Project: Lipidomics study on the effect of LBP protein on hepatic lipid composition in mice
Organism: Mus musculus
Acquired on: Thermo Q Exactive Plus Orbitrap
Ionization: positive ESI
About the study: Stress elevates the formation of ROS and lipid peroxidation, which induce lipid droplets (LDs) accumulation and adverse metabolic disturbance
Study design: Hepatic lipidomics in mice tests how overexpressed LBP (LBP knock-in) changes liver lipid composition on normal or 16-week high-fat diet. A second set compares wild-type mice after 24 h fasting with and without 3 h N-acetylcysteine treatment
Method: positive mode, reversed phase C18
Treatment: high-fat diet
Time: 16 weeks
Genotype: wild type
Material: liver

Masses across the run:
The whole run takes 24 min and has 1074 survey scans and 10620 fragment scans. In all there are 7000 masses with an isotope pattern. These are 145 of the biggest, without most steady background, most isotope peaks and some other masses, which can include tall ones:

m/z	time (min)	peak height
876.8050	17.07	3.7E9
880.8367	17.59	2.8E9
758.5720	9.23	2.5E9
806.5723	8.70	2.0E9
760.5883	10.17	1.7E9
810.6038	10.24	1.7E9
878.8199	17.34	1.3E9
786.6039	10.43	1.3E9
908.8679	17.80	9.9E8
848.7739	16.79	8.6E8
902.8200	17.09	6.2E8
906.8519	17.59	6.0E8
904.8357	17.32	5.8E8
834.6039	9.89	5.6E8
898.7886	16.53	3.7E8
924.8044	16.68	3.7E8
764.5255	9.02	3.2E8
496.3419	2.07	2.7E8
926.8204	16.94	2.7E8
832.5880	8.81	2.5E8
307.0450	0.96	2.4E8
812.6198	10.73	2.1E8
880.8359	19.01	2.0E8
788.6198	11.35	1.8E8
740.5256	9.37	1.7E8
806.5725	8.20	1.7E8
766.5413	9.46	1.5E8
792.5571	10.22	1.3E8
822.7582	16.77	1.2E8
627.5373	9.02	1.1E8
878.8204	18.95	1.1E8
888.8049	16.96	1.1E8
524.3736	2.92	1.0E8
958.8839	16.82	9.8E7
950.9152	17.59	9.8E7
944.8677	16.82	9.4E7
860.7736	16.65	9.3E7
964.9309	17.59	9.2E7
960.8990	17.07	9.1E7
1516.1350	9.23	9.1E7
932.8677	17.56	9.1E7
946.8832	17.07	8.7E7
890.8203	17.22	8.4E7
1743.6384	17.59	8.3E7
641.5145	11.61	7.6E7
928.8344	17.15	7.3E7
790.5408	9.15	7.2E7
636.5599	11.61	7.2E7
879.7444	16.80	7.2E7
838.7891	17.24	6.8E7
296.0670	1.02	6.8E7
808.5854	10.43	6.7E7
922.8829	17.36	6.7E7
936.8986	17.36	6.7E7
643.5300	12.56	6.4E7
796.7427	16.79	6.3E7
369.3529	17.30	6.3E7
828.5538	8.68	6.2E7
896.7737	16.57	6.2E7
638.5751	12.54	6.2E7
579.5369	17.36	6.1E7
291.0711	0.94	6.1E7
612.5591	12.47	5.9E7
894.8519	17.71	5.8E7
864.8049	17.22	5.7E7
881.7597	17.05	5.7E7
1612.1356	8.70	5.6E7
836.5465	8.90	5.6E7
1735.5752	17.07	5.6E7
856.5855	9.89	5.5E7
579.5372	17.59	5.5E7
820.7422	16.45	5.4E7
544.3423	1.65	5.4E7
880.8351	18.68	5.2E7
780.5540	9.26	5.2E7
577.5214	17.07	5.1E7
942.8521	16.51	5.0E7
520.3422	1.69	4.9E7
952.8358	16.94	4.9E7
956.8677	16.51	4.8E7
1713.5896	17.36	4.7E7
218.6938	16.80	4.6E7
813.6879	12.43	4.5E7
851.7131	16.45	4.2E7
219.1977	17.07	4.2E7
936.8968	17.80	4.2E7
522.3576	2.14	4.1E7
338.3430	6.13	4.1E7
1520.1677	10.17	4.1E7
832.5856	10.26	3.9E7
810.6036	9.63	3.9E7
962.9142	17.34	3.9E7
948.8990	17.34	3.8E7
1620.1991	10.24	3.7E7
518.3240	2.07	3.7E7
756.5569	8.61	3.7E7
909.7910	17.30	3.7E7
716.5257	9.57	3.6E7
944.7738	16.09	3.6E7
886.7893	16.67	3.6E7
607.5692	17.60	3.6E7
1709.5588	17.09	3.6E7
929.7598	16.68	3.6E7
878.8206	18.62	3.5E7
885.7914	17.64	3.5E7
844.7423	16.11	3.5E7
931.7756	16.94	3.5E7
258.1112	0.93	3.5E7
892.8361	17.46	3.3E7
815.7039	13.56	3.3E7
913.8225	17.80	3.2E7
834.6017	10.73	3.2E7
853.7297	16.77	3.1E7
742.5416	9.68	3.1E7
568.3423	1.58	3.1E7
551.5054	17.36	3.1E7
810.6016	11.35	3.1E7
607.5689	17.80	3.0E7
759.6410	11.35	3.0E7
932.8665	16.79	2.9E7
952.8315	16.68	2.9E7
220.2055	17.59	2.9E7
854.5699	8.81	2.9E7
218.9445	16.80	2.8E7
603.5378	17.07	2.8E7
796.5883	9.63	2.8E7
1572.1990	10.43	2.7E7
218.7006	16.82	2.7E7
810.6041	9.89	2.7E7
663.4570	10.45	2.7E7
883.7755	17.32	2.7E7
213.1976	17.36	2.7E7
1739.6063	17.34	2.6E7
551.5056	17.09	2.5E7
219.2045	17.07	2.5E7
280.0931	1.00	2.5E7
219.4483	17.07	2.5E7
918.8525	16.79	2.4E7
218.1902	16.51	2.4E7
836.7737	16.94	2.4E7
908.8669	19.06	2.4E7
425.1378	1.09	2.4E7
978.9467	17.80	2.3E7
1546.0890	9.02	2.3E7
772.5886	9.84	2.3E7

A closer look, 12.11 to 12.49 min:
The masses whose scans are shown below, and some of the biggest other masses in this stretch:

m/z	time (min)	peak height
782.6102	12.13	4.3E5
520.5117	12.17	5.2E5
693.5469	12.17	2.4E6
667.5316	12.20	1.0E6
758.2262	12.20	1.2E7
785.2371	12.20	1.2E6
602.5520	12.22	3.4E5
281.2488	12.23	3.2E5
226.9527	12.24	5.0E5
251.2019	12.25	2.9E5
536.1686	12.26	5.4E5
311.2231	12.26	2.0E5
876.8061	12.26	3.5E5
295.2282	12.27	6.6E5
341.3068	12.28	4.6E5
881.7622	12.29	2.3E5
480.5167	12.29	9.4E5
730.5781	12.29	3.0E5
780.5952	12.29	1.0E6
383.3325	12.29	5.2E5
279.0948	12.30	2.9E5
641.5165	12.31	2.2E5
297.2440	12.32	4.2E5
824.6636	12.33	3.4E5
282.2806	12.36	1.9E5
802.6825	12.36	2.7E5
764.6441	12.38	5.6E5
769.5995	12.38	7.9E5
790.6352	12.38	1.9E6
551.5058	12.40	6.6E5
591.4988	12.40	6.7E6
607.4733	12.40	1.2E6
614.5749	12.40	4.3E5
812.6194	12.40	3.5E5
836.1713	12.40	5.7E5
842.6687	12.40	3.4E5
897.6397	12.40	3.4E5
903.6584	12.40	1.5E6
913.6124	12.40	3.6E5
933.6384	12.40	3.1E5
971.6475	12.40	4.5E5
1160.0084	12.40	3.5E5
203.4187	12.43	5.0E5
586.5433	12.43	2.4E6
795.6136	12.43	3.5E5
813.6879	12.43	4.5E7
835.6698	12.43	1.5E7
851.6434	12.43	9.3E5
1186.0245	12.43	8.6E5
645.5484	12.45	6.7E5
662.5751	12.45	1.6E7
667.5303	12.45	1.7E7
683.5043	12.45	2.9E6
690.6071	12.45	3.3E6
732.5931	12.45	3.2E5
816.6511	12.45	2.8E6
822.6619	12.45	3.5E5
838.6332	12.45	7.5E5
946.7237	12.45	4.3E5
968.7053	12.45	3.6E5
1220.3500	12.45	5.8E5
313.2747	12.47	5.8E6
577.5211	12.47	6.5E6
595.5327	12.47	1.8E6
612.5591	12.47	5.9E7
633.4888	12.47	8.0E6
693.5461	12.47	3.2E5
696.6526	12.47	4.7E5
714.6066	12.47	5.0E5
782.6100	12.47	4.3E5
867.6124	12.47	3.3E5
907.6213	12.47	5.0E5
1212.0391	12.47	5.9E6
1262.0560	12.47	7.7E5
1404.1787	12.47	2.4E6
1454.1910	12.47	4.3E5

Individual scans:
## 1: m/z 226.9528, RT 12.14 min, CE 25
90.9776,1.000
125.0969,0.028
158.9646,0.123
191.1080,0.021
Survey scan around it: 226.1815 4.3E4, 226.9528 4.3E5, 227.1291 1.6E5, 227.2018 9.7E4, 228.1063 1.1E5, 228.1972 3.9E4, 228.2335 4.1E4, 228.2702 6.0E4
Likely salt cluster ion.

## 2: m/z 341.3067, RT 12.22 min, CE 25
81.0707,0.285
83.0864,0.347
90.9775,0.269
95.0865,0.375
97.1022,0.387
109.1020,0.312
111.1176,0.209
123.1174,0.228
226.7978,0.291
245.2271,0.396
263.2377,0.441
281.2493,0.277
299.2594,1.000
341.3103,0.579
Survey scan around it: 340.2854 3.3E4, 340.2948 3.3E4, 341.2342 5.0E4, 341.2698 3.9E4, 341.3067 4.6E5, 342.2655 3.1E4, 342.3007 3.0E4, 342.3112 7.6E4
Low-mass fragments fit 123.1174 C9H15+, 111.1176 C8H15+, 109.1020 C8H13+, 97.1022 C7H13+, 95.0865 C7H11+, 83.0864 C6H11+, 81.0707 C6H9+.

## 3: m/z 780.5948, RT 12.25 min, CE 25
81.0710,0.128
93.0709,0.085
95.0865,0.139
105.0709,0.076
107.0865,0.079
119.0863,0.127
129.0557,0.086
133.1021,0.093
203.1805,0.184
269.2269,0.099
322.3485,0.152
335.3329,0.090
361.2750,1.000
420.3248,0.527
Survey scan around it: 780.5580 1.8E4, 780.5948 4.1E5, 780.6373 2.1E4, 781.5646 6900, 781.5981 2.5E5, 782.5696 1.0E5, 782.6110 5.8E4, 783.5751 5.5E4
Ion formula C45H83NO7P+; adduct and structure open.

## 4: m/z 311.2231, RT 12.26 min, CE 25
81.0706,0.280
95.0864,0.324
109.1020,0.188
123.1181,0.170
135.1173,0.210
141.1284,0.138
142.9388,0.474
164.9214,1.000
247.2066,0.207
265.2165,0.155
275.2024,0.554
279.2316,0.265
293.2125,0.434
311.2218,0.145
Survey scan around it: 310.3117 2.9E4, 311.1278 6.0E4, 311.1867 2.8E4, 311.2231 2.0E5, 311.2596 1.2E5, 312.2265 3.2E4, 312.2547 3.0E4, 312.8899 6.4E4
Ion formula C18H31O4+; adduct and structure open. The spectrum may be mixed.
Peak assignments:
81.0706: C6H9+
95.0864: C7H11+
109.1020: C8H13+
123.1181: C9H15+
135.1173: C10H15+
141.1284: C9H17O+
275.2024: C18H27O2+ loss of 2 H2O
293.2125: C18H29O3+ loss of H2O
311.2218: C18H31O4+ precursor

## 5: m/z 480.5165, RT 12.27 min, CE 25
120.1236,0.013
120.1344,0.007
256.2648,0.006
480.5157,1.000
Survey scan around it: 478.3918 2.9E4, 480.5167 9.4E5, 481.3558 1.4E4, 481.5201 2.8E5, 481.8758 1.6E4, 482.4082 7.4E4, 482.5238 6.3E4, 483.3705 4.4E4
Ion formula C32H66NO+; adduct and structure open. This scan alone may not settle the call.

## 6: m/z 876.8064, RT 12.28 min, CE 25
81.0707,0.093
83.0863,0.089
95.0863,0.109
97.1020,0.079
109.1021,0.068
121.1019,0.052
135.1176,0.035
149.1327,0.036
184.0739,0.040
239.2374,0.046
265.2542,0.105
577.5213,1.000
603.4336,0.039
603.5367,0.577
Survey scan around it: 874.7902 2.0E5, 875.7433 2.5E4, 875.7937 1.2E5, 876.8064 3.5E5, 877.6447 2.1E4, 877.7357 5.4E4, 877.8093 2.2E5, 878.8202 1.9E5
Lipid: TG 52:2 (C55H102O6, [M+NH4]+).
Peak assignments:
81.0707: C6H9+
83.0863: C6H11+
95.0863: C7H11+
97.1020: C7H13+
109.1021: C8H13+
121.1019: C9H13+
265.2542: C18H33O+

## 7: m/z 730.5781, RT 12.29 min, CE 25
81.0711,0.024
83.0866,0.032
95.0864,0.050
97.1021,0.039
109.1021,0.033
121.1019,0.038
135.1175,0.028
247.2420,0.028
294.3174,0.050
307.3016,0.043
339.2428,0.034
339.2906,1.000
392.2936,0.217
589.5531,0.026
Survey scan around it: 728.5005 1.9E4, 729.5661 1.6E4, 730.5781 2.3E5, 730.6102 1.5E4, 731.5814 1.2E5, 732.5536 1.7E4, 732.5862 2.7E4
Ion formula C41H81NO7P+; adduct and structure open.

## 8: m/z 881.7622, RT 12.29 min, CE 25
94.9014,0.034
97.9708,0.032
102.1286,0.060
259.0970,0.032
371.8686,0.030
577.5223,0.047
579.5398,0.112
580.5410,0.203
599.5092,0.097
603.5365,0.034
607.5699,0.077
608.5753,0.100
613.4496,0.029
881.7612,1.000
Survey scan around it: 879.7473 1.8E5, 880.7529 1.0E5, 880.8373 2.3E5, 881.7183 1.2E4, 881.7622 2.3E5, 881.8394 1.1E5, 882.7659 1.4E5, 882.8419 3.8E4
Ion formula C55H102NaO6+; adduct and structure open.

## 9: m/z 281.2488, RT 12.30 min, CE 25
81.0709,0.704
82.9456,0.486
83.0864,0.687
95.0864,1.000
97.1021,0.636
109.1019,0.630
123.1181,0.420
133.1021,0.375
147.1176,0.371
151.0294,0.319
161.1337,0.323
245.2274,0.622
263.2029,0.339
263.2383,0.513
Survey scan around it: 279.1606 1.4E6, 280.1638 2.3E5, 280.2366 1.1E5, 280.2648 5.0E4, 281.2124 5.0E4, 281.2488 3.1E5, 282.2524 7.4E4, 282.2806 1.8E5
Ion formula C18H33O2+; adduct and structure open.
Peak assignments:
81.0709: C6H9+
83.0864: C6H11+
95.0864: C7H11+
97.1021: C7H13+
109.1019: C8H13+
123.1181: C9H15+
133.1021: C10H13+
147.1176: C11H15+
263.2383: C18H31O+ loss of H2O

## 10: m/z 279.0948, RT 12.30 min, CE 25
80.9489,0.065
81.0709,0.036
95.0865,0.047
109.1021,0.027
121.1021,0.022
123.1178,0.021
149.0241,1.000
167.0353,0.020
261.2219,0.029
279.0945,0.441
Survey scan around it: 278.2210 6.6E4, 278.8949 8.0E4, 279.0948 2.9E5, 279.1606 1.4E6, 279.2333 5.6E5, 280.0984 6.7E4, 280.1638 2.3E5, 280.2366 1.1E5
Ion formula C18H16OP+; adduct and structure open. Much of the strong signal is not assigned to this ion. The spectrum may be mixed.

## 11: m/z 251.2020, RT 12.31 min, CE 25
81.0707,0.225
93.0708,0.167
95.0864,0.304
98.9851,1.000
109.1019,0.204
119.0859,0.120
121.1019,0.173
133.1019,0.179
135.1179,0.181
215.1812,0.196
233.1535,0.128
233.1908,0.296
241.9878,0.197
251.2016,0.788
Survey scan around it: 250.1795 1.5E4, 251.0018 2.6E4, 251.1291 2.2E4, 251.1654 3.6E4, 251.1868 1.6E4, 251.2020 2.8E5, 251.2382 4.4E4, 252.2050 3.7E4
Ion formula C16H27O2+; adduct and structure open.
Peak assignments:
81.0707: C6H9+
93.0708: C7H9+
95.0864: C7H11+
109.1019: C8H13+
119.0859: C9H11+
121.1019: C9H13+
133.1019: C10H13+
135.1179: C10H15+
215.1812: C16H23+ loss of 2 H2O
251.2016: C16H27O2+ precursor

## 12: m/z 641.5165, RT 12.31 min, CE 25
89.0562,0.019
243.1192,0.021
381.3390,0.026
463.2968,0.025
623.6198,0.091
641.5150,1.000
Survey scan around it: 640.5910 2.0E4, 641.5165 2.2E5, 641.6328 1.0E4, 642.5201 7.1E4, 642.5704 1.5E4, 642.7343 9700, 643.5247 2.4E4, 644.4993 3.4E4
Tentative composition C39H70NaO5+. This ion alone may not settle the call.

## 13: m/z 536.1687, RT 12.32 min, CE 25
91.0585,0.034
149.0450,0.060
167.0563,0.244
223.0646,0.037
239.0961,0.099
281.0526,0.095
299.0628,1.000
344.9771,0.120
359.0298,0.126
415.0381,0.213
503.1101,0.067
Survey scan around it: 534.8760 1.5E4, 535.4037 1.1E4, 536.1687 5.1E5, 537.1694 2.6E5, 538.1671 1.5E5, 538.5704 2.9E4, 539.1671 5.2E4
Likely siloxane background ion.

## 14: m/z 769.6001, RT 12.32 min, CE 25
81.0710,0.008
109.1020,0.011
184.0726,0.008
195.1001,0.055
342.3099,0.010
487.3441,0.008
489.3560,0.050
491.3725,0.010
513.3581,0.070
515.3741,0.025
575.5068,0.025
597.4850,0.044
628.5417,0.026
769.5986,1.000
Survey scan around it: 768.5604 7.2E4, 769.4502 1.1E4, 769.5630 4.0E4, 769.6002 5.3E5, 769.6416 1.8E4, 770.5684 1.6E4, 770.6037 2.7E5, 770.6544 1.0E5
Tentative composition C46H82NaO7+.
Peak assignments:
81.0710: C6H9+
109.1020: C8H13+
195.1001: C9H16NaO3+
513.3581: C30H50NaO5+
515.3741: C30H52NaO5+
769.5986: C46H82NaO7+ precursor

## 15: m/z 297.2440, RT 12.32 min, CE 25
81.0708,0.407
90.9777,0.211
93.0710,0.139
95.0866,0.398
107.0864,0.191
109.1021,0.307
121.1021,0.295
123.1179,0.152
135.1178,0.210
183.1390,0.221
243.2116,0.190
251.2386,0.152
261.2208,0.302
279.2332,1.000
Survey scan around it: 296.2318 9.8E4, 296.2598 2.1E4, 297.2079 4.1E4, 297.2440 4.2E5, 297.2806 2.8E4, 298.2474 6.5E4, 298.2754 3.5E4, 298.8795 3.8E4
Ion formula C18H33O3+; adduct and structure open.
Peak assignments:
81.0708: C6H9+
93.0710: C7H9+
95.0866: C7H11+
107.0864: C8H11+
109.1021: C8H13+
121.1021: C9H13+
123.1179: C9H15+
135.1178: C10H15+
183.1390: C11H19O2+
251.2386: C17H31O+ loss of CH2O2
279.2332: C18H31O2+ loss of H2O

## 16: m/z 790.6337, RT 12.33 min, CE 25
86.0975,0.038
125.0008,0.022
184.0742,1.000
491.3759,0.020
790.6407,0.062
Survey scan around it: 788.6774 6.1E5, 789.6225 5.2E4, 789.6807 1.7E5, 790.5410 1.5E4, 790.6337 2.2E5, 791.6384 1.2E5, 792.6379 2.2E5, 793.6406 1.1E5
PC 36:0, C44H88NO8P, [M+H]+; phosphatidylcholine by its class-specific fragments.
Peak assignments:
184.0742: C5H15NO4P+
790.6407: C44H89NO8P+ precursor

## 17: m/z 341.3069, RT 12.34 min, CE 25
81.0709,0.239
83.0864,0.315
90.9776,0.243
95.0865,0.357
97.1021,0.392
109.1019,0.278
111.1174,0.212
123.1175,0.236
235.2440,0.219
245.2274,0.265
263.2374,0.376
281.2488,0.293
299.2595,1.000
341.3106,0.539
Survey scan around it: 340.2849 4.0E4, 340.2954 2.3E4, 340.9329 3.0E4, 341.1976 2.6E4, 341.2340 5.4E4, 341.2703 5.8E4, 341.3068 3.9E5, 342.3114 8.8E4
Low-mass fragments fit 123.1175 C9H15+, 111.1174 C8H15+, 109.1019 C8H13+, 97.1021 C7H13+, 95.0865 C7H11+, 83.0864 C6H11+, 81.0709 C6H9+.

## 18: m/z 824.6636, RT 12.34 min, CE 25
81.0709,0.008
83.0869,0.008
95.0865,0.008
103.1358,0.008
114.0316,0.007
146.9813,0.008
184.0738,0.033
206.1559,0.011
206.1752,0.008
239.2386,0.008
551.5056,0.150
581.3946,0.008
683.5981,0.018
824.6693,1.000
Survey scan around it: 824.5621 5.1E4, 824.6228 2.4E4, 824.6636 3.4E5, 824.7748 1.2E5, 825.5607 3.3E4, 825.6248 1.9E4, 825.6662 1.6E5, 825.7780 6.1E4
Lipid HexCer 40:0;O3 (C46H91NO9, [M+Na]+); chains and positions are not fixed. This ion alone may not settle the call.
Peak assignments:
81.0709: C6H9+
83.0869: C6H11+
95.0865: C7H11+
206.1559: C13H20NO+
239.2386: C16H31O+
551.5056: C33H68NaO4+
824.6693: C46H91NNaO9+ precursor

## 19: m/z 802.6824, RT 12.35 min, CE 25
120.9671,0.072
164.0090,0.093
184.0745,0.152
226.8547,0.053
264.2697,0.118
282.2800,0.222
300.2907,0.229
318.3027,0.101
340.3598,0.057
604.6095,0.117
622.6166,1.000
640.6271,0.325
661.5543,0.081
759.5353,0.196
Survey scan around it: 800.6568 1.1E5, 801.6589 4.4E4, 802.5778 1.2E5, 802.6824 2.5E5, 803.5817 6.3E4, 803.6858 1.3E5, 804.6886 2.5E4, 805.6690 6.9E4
Appears at about the same time as scan 18, and together they fit one molecule, C46H91NO9, as [M+Na]+ there and [M+H]+ here. That would make the ion C46H92NO9+.
Peak assignments:
318.3027: C18H40NO3+
340.3598: C22H46NO+
604.6095: C40H78NO2+
622.6166: C40H80NO3+
640.6271: C40H82NO4+

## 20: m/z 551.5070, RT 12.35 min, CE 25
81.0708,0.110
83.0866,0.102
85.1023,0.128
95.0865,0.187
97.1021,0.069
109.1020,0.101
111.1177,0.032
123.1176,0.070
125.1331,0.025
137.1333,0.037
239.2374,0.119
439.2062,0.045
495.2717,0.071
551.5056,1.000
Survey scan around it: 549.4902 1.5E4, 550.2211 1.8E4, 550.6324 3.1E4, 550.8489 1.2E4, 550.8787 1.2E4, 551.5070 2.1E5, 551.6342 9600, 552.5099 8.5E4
Ion formula C35H67O4+; adduct and structure open.
Peak assignments:
81.0708: C6H9+
83.0866: C6H11+
85.1023: C6H13+
95.0865: C7H11+
97.1021: C7H13+
109.1020: C8H13+
111.1177: C8H15+
123.1176: C9H15+
125.1331: C9H17+
137.1333: C10H17+
551.5056: C35H67O4+ precursor

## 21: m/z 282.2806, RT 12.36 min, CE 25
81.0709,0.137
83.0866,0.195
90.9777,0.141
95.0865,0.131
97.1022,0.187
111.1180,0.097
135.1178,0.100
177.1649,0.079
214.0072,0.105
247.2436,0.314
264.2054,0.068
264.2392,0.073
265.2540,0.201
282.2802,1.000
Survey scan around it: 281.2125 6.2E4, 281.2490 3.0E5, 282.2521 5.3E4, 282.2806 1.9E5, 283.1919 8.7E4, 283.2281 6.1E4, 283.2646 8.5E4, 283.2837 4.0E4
Ion formula C18H36NO+; adduct and structure open. Likely class: Fatty Acyls.
Peak assignments:
81.0709: C6H9+
83.0866: C6H11+
95.0865: C7H11+
97.1022: C7H13+
111.1180: C8H15+
135.1178: C10H15+
247.2436: C18H31+ loss of H2O + NH3
265.2540: C18H33O+ loss of NH3
282.2802: C18H36NO+ precursor

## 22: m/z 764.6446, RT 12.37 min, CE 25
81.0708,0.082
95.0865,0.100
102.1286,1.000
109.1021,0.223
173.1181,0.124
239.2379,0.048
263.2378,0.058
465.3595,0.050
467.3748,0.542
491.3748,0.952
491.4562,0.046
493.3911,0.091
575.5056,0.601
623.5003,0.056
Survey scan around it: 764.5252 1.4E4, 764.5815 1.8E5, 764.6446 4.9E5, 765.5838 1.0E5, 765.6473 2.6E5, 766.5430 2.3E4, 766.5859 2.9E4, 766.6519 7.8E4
Tentative composition C46H86NO7+.

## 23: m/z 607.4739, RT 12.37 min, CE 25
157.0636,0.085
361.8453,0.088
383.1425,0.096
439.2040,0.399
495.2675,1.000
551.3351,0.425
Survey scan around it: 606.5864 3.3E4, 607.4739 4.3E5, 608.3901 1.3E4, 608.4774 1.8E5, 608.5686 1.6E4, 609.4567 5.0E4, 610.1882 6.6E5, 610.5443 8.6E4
Ion formula C35H68KO5+; adduct and structure open. This ion alone may not settle the call. Much of the strong signal is not assigned to this ion.

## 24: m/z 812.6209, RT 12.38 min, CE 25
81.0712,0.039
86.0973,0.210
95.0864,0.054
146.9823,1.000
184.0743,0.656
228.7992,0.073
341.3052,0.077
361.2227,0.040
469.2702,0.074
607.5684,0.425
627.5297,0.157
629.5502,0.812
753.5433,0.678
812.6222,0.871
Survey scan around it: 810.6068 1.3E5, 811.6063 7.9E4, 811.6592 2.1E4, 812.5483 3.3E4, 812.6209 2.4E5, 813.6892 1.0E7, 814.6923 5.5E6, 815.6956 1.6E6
Elutes with scan 16, and the two masses fit one molecule, C44H88NO8P, as [M+H]+ there and [M+Na]+ here. A weak lead: PC 36:0, C44H88NO8P, [M+Na]+.
Peak assignments:
86.0973: C5H12N+
95.0864: C7H11+
146.9823: C2H5NaO4P+
607.5684: C37H76NaO4+
812.6222: C44H88NNaO8P+ precursor

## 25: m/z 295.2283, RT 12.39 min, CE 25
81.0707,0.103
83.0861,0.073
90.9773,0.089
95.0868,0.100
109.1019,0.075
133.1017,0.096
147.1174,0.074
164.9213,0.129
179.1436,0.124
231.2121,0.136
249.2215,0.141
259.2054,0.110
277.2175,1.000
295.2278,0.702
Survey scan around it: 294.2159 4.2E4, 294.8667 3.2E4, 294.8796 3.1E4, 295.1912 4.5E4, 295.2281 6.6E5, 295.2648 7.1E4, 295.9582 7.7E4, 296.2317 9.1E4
Ion C18H31O3+, likely [M+H]+ of C18H30O3; structure open.
Peak assignments:
81.0707: C6H9+
83.0861: C6H11+
95.0868: C7H11+
109.1019: C8H13+
133.1017: C10H13+
147.1174: C11H15+
179.1436: C12H19O+
231.2121: C17H27+ loss of CH2O2 + H2O
277.2175: C18H29O2+ loss of H2O
295.2278: C18H31O3+ precursor

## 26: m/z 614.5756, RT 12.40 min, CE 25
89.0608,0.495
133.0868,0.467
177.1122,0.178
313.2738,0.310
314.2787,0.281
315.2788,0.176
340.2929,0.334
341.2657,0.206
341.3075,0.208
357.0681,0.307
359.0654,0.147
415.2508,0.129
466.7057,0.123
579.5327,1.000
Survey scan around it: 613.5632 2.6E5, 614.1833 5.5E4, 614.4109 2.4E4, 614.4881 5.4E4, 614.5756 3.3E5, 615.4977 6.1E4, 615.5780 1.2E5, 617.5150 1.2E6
Low-mass fragments fit 133.0868 C6H13O3+, 89.0608 C4H9O2+.

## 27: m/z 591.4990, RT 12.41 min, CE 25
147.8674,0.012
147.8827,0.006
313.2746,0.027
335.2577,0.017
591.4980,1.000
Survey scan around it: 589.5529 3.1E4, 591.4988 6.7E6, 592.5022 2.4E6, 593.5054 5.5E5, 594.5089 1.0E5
Comes out with scan 23, and together they fit one molecule, C35H68O5, as [M+K]+ there and [M+Na]+ here. That would make the ion C35H68NaO5+.

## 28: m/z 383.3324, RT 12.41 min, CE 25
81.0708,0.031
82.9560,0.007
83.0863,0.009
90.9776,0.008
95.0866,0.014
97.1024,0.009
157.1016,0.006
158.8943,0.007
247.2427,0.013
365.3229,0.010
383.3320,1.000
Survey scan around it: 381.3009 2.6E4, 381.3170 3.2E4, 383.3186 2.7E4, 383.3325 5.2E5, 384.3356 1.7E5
Ion C27H43O+, likely [M+H]+ of C27H42O; structure open.
Peak assignments:
81.0708: C6H9+
83.0863: C6H11+
95.0866: C7H11+
97.1024: C7H13+
157.1016: C12H13+
365.3229: C27H41+ loss of H2O
383.3320: C27H43O+ precursor
Candidates, with the chance of each:
3,5-cholestadien-7-one, CC(C)CCCC(C)C1CCC2C3C(=O)C=C4C=CCCC4(C)C3CCC12C as [M+H]+ 0.51
CC(C)CCCC(C)C1CCC2C3=CC=C4CC(=O)CCC4(C)C3CCC21C as [M+H]+ 0.13
7-Oxocholesterol, CC(C)CCCC(C)C1CCC2C3C(=O)C=C4CC(O)CCC4(C)C3CCC12C as [M+H-H2O]+ 0.04
CC(C)CCCC(C)C1CCC2C3C(C=O)=C4C=CCCC4(C)C3CCC12C as [M+H]+ 0.04
something else 0.28

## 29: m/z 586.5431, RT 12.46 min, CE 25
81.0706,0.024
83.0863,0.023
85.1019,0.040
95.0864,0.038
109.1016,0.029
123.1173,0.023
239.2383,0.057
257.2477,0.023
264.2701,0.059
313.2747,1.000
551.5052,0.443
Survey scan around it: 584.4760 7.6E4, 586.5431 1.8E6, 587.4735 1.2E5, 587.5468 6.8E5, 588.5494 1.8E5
Appears at about the same time as scan 23, and the two masses fit one molecule, C35H68O5, as [M+K]+ there and [M+NH4]+ here. The fragments point to diacylglycerol: DG 16:0_16:0, C35H68O5, [M+NH4]+.
Peak assignments:
239.2383: C16H31O+
264.2701: C18H34N+

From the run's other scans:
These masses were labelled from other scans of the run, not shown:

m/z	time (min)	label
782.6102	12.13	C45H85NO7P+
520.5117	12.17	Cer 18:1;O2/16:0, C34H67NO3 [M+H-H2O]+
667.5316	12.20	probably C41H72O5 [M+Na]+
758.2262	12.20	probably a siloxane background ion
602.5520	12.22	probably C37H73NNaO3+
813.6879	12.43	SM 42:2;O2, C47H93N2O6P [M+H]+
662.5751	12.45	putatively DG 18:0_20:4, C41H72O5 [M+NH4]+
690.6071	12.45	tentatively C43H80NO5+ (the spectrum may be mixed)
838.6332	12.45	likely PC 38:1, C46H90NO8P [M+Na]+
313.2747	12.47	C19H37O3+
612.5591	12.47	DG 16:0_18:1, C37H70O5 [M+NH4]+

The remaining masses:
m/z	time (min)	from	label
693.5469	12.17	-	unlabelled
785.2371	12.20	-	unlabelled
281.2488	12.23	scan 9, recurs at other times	C18H33O2+ (perhaps background, or a peak's tail)
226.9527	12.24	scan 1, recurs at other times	probably a salt cluster ion (perhaps background, or a peak's tail)
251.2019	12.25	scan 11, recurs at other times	C16H27O2+ (perhaps background, or a peak's tail)
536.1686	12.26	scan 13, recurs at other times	probably a siloxane background ion (perhaps background, or a peak's tail)
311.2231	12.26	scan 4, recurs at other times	C18H31O4+ (the spectrum may be mixed) (perhaps background, or a peak's tail)
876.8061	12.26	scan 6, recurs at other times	TG 52:2, C55H102O6 [M+NH4]+ (perhaps background, or a peak's tail)
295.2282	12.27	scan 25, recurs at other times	probably C18H30O3 [M+H]+ (perhaps background, or a peak's tail)
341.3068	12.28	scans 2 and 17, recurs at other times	unlabelled (perhaps background, or a peak's tail)
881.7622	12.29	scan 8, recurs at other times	probably C55H102NaO6+ (perhaps background, or a peak's tail)
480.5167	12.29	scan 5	probably C32H66NO+
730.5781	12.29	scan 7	probably C41H81NO7P+
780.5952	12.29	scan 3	probably C45H83NO7P+
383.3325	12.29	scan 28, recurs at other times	probably C27H42O [M+H]+ (perhaps background, or a peak's tail)
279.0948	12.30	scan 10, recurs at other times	probably C18H16OP+ (the spectrum may be mixed) (perhaps background, or a peak's tail)
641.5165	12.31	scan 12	tentatively C39H70NaO5+
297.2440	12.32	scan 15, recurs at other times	C18H33O3+ (perhaps background, or a peak's tail)
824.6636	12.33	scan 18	likely HexCer 40:0;O3, C46H91NO9 [M+Na]+
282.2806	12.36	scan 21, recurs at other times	C18H36NO+ (perhaps background, or a peak's tail)
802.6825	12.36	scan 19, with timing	probably [M+H]+ of the molecule that gives 824.6636 (likely HexCer 40:0;O3)
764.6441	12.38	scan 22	tentatively C46H86NO7+
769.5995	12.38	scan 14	tentatively C46H82NaO7+
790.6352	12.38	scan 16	PC 36:0, C44H88NO8P [M+H]+
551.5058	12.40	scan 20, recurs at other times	C35H67O4+ (perhaps background, or a peak's tail)
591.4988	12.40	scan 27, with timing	probably [M+Na]+ of the molecule that gives 586.5433 (DG 16:0_16:0)
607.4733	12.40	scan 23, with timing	probably [M+K]+ of the molecule that gives 586.5433 (DG 16:0_16:0)
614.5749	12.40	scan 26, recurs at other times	unlabelled (perhaps background, or a peak's tail)
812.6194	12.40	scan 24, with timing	probably [M+Na]+ of the molecule that gives 790.6352 (PC 36:0)
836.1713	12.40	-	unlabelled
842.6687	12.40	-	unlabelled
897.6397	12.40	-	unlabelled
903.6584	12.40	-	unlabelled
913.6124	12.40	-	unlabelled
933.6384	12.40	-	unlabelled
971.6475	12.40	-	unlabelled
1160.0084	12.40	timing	probably [2M+Na]+ of the molecule that gives 586.5433 (DG 16:0_16:0)
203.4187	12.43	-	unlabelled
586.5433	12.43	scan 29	DG 16:0_16:0, C35H68O5 [M+NH4]+
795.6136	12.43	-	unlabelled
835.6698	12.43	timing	probably [M+Na]+ of the molecule that gives 813.6879 (SM 42:2;O2)
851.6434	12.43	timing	probably [M+K]+ of the molecule that gives 813.6879 (SM 42:2;O2)
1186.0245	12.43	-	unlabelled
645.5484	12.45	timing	probably [M+H]+ of the molecule that gives 662.5751 (putatively DG 18:0_20:4)
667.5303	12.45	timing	probably [M+Na]+ of the molecule that gives 662.5751 (putatively DG 18:0_20:4)
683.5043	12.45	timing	probably [M+K]+ of the molecule that gives 662.5751 (putatively DG 18:0_20:4)
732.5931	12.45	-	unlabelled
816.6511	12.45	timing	probably [M+H]+ of the molecule that gives 838.6332 (likely PC 38:1)
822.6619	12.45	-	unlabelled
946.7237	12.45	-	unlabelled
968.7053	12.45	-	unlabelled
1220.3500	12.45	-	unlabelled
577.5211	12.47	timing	probably [M+H-H2O]+ of the molecule that gives 612.5591 (DG 16:0_18:1)
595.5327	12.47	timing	probably [M+H]+ of the molecule that gives 612.5591 (DG 16:0_18:1)
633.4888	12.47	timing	probably [M+K]+ of the molecule that gives 612.5591 (DG 16:0_18:1)
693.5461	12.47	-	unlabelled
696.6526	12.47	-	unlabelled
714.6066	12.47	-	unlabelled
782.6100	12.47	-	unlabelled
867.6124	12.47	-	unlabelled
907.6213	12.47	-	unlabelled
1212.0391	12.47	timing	probably [2M+Na]+ of the molecule that gives 612.5591 (DG 16:0_18:1)
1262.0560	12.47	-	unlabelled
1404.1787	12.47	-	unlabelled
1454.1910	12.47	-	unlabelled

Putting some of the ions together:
- At 12.33 min, 2 masses probably come from one molecule, likely HexCer 40:0;O3 (C46H91NO9): 824.6636 [M+Na]+ and 802.6825 [M+H]+.
- At 12.38 min, 2 masses probably come from one molecule, PC 36:0 (C44H88NO8P): 790.6352 [M+H]+ and 812.6194 [M+Na]+.
- At 12.43 min, 4 masses probably come from one molecule, DG 16:0_16:0 (C35H68O5): 586.5433 [M+NH4]+, 591.4988 [M+Na]+, 607.4733 [M+K]+ and 1160.0084 [2M+Na]+.
- At 12.43 min, 3 masses probably come from one molecule, SM 42:2;O2 (C47H93N2O6P): 813.6879 [M+H]+, 835.6698 [M+Na]+ and 851.6434 [M+K]+.
- At 12.45 min, 4 masses probably come from one molecule, putatively DG 18:0_20:4 (C41H72O5): 662.5751 [M+NH4]+, 645.5484 [M+H]+, 667.5303 [M+Na]+ and 683.5043 [M+K]+.
- At 12.45 min, 2 masses probably come from one molecule, likely PC 38:1 (C46H90NO8P): 838.6332 [M+Na]+ and 816.6511 [M+H]+.
- At 12.47 min, 5 masses probably come from one molecule, DG 16:0_18:1 (C37H70O5): 612.5591 [M+NH4]+, 595.5327 [M+H]+, 633.4888 [M+K]+, 577.5211 [M+H-H2O]+ and 1212.0391 [2M+Na]+.